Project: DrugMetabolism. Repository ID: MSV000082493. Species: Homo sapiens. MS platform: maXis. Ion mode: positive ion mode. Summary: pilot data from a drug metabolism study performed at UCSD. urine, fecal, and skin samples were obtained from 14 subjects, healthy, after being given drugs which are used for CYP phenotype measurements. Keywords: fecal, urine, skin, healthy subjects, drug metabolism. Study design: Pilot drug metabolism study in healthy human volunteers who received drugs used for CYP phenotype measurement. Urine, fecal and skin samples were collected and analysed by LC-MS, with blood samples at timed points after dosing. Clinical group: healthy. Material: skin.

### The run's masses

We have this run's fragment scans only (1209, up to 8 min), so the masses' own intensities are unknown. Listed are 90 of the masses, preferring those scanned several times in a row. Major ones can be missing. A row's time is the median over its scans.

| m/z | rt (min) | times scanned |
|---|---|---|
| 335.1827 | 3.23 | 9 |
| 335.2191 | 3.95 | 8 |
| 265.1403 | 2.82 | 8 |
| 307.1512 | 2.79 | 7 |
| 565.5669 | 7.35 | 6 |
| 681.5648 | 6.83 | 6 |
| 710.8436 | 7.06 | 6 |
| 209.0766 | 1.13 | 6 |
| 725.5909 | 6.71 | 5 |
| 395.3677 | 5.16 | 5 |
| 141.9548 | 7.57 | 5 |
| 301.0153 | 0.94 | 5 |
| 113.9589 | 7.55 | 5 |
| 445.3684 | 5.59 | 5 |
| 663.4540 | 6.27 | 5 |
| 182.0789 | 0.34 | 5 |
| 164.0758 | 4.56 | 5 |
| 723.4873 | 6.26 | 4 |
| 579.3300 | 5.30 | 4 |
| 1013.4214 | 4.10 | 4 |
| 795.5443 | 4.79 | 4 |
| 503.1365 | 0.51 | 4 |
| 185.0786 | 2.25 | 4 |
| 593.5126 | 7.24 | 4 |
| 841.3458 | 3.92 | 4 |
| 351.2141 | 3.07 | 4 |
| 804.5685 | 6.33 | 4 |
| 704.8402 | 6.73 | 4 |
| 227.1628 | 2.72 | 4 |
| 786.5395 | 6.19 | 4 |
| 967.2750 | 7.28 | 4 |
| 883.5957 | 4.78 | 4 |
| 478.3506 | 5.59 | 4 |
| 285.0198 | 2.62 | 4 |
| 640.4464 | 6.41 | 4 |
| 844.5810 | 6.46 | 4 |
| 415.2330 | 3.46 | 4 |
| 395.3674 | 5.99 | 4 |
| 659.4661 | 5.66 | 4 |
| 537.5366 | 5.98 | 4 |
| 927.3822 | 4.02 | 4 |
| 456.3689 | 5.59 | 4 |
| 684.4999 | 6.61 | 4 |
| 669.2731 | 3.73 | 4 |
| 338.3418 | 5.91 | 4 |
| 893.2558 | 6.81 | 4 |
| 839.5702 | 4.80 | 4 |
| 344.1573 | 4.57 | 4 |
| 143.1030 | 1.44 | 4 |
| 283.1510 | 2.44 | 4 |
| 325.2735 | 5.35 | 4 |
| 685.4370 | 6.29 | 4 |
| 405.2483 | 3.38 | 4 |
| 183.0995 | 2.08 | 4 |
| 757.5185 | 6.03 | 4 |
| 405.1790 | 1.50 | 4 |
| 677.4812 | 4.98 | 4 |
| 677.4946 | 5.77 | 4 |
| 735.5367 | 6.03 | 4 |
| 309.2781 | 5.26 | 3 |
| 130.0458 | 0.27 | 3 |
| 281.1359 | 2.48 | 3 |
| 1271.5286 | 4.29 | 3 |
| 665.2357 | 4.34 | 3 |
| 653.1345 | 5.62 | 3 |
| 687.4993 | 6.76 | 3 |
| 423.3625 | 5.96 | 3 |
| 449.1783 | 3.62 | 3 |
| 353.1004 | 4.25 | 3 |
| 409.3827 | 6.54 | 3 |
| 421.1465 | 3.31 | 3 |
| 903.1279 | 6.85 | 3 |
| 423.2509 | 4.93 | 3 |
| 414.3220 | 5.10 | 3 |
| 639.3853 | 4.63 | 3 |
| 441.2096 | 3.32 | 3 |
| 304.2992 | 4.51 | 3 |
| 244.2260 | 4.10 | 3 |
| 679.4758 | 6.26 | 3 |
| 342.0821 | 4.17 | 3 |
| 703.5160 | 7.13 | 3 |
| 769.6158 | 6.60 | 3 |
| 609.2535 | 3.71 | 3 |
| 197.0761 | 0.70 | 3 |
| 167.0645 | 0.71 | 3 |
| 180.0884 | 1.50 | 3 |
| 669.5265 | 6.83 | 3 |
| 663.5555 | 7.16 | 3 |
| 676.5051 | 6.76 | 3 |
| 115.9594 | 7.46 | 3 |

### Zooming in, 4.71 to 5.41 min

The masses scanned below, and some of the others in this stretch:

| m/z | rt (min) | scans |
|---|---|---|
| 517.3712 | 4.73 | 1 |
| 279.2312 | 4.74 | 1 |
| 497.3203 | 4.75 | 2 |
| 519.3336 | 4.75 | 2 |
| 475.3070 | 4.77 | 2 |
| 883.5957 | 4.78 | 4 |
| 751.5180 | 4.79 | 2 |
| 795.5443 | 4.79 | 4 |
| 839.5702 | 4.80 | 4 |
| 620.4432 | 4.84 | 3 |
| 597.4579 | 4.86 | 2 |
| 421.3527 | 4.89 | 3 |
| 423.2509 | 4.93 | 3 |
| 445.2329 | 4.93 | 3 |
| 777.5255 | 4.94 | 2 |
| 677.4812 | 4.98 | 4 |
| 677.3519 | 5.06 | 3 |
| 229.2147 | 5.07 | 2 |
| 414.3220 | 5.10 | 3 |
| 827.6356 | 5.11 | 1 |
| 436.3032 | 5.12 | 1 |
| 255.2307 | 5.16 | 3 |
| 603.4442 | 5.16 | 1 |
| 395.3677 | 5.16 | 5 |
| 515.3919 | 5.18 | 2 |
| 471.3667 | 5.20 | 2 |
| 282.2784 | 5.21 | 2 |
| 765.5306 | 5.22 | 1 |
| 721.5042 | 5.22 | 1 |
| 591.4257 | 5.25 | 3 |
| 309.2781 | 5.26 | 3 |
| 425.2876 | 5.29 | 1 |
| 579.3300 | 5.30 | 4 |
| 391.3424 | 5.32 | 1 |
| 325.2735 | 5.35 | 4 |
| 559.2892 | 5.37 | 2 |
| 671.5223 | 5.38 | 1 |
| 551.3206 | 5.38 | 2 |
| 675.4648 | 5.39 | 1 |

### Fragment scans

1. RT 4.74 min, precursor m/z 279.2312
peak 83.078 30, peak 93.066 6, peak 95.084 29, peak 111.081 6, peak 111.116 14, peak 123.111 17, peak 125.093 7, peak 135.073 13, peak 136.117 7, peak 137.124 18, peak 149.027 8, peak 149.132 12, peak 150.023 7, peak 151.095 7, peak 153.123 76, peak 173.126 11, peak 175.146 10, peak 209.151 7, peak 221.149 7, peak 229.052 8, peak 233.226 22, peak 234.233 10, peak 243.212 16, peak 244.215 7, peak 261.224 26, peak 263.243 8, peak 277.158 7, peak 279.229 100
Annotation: Tentative composition C18H31O2+.

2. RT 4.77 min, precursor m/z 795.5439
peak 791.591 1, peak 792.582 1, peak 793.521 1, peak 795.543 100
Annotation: Tentative composition C39H80NaO14+. This ion alone may not settle the call.

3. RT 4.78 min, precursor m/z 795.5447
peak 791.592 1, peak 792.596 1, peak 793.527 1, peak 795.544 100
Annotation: Tentative composition C39H80NaO14+. This ion alone may not settle the call.

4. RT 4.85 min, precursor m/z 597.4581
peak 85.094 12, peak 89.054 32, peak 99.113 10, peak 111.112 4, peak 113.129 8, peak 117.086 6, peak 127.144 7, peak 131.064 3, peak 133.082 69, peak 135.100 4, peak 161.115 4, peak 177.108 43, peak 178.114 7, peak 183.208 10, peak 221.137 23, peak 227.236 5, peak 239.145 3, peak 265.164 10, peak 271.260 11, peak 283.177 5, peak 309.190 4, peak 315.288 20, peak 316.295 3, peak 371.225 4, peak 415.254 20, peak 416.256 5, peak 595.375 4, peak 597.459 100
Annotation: Likely formula C31H64O10 ([M+H]+, ion C31H65O10+).

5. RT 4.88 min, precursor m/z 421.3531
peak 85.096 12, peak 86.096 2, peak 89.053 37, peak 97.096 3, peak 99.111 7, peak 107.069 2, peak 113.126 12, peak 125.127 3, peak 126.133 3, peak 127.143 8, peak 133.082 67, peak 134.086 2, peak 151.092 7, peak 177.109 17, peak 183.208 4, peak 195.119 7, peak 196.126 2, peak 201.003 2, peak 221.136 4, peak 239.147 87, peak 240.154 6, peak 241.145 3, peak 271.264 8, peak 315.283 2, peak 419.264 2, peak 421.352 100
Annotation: The ion is C23H49O6+. This scan alone may not settle the call.

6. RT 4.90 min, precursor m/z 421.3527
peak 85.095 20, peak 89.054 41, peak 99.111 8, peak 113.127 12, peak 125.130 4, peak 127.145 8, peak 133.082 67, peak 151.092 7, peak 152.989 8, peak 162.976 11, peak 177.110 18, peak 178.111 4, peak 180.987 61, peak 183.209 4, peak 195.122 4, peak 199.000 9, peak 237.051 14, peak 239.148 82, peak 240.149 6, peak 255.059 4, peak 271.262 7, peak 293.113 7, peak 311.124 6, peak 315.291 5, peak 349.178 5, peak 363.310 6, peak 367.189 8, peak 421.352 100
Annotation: Likely formula C23H48O6 ([M+H]+, ion C23H49O6+). Much of the strong signal is not assigned to this ion.

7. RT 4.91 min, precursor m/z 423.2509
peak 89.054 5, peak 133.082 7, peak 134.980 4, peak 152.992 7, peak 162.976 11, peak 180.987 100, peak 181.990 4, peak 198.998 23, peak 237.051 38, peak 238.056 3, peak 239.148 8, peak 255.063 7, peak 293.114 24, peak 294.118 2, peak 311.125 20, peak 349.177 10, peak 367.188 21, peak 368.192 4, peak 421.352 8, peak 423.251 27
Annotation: [M+H]+ of C20H39O7P, probably dibutyl 2-dibutoxyphosphorylbutanedioate, CCCCOC(=O)CC(C(=O)OCCCC)P(=O)(OCCCC)OCCCC. (p = 0.76).
Structure candidates for C20H39O7P [M+H]+, most likely first: dibutyl 2-dibutoxyphosphorylbutanedioate, CCCCOC(=O)CC(C(=O)OCCCC)P(=O)(OCCCC)OCCCC 76%; not listed 24%
Fragment ions: 180.987 C4H6O6P+; 198.998 C4H8O7P+; 237.051 C8H14O6P+ loss of C12H26O; 255.063 C8H16O7P+ loss of C12H24; 293.114 C12H22O6P+ loss of C8H18O; 311.125 C12H24O7P+ loss of C8H16; 349.177 C16H30O6P+ loss of C4H10O; 367.188 C16H32O7P+ loss of C4H8; 423.251 C20H40O7P+ (precursor)

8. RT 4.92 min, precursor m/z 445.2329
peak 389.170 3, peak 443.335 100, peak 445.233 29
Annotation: Elutes with scan 7, and the two masses fit one molecule, C20H39O7P, as [M+H]+ there and [M+Na]+ here. The ion is then C20H39NaO7P+.

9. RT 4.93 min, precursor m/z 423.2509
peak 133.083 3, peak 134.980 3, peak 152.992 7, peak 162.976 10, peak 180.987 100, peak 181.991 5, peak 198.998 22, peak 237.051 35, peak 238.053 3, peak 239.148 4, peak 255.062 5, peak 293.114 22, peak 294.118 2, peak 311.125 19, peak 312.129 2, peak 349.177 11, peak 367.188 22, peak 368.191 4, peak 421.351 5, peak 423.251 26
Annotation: [M+H]+ of C20H39O7P, probably dibutyl 2-dibutoxyphosphorylbutanedioate, CCCCOC(=O)CC(C(=O)OCCCC)P(=O)(OCCCC)OCCCC. (p = 0.76).
Structure candidates for C20H39O7P [M+H]+, most likely first: dibutyl 2-dibutoxyphosphorylbutanedioate, CCCCOC(=O)CC(C(=O)OCCCC)P(=O)(OCCCC)OCCCC 76%; not listed 24%
Fragment ions: 180.987 C4H6O6P+; 198.998 C4H8O7P+; 237.051 C8H14O6P+ loss of C12H26O; 255.062 C8H16O7P+ loss of C12H24; 293.114 C12H22O6P+ loss of C8H18O; 311.125 C12H24O7P+ loss of C8H16; 349.177 C16H30O6P+ loss of C4H10O; 367.188 C16H32O7P+ loss of C4H8; 423.251 C20H40O7P+ (precursor)

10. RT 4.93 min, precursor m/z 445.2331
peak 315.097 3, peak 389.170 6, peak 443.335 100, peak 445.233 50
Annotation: Elutes with scan 7, and the two masses fit one molecule, C20H39O7P, as [M+H]+ there and [M+Na]+ here. So this ion is probably C20H39NaO7P+.

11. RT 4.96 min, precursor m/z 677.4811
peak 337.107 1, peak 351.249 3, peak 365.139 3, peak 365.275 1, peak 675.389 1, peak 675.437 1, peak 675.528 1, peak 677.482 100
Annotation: Likely formula C34H70O11 ([M+Na]+, ion C34H70NaO11+). (p = 0.86) Class: Organooxygen compounds. This ion alone may not settle the call.

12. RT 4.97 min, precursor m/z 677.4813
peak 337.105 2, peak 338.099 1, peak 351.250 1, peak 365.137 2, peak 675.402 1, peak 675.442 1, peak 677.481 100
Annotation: The ion is C34H70NaO11+. This ion alone may not settle the call.

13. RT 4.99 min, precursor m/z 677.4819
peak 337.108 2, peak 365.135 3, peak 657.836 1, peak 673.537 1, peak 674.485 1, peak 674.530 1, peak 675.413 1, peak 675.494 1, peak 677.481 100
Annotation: The ion is C34H70NaO11+. This ion alone may not settle the call.

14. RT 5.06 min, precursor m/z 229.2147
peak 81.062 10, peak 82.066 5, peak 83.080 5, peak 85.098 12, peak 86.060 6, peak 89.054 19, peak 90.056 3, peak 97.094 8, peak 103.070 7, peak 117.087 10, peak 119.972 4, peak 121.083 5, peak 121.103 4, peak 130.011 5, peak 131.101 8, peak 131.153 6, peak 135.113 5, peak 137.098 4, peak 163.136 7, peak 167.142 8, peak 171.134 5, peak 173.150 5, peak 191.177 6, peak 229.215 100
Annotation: The ion is C14H29O2+. This scan alone may not settle the call.

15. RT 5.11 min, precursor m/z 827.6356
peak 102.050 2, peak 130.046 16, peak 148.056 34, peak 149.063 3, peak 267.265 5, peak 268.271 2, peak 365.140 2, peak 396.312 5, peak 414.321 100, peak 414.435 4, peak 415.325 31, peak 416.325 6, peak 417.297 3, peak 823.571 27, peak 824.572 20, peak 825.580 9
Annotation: The ion is C46H87N2O10+.

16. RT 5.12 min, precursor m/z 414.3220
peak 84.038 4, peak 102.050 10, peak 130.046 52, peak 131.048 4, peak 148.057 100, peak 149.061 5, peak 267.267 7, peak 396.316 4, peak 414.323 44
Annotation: The ion is C23H44NO5+. This scan alone may not settle the call. Much of the strong signal is not assigned to this ion.

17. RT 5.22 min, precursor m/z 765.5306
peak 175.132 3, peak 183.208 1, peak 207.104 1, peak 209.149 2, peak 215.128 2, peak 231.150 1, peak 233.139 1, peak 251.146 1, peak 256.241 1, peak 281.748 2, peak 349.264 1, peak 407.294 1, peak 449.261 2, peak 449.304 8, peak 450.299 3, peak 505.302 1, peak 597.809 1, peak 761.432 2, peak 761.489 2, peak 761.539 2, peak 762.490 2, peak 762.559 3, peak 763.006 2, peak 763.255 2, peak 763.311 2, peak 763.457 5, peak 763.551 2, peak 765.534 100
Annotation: Tentative composition C38H78NaO13+. This ion alone may not settle the call.

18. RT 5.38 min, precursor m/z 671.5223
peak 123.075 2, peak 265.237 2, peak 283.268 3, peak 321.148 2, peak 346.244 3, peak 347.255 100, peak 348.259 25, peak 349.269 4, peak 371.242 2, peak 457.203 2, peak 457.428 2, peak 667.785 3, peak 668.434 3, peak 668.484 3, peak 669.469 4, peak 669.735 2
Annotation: Tentative composition C40H72NaO6+. (p = 0.85)

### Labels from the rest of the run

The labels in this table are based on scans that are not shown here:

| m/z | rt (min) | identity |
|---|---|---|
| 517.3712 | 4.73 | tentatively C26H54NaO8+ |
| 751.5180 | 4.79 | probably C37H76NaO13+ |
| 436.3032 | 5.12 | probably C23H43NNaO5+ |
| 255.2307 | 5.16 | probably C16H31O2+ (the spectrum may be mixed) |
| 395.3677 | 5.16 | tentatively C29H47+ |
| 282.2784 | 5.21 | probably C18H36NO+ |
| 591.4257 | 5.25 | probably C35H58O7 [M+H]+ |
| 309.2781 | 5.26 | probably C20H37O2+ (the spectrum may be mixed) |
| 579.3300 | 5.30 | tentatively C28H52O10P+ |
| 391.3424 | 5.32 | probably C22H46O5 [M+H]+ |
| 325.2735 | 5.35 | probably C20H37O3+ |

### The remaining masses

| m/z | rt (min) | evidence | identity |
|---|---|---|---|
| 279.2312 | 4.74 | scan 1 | tentatively C18H31O2+ |
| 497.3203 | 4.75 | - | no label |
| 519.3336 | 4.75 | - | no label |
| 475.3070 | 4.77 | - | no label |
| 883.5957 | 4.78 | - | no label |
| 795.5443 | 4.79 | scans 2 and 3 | tentatively C39H80NaO14+ |
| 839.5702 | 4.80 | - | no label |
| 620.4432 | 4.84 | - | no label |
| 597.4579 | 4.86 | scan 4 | probably C31H64O10 [M+H]+ |
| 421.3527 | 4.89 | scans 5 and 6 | probably C23H48O6 [M+H]+ (the spectrum may be mixed) |
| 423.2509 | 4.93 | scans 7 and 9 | likely dibutyl 2-dibutoxyphosphorylbutanedioate, C20H39O7P [M+H]+, usually a lab contaminant |
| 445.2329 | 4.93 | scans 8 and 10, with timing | probably [M+Na]+ of the molecule that gives 423.2509 (likely dibutyl 2-dibutoxyphosphorylbutanedioate), usually a lab contaminant |
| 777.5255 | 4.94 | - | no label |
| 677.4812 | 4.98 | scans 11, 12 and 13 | probably C34H70O11 [M+Na]+ |
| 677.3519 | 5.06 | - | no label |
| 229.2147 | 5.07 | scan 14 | probably C14H29O2+ |
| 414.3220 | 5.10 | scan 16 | probably C23H44NO5+ (the spectrum may be mixed) |
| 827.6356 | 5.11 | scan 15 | probably C46H87N2O10+ |
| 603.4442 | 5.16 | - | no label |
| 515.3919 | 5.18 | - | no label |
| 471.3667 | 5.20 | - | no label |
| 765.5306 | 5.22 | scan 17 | tentatively C38H78NaO13+ |
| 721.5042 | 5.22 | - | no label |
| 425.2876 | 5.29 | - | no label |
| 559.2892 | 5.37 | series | probably an ethoxylated polymer, one of a series 44.026 Da apart in neutral mass |
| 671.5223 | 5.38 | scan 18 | tentatively C40H72NaO6+ |
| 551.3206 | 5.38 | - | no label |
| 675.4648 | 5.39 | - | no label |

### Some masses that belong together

- At 4.93 min, 2 masses probably come from one molecule, likely dibutyl 2-dibutoxyphosphorylbutanedioate (C20H39O7P), usually a lab contaminant: 423.2509 [M+H]+ and 445.2329 [M+Na]+.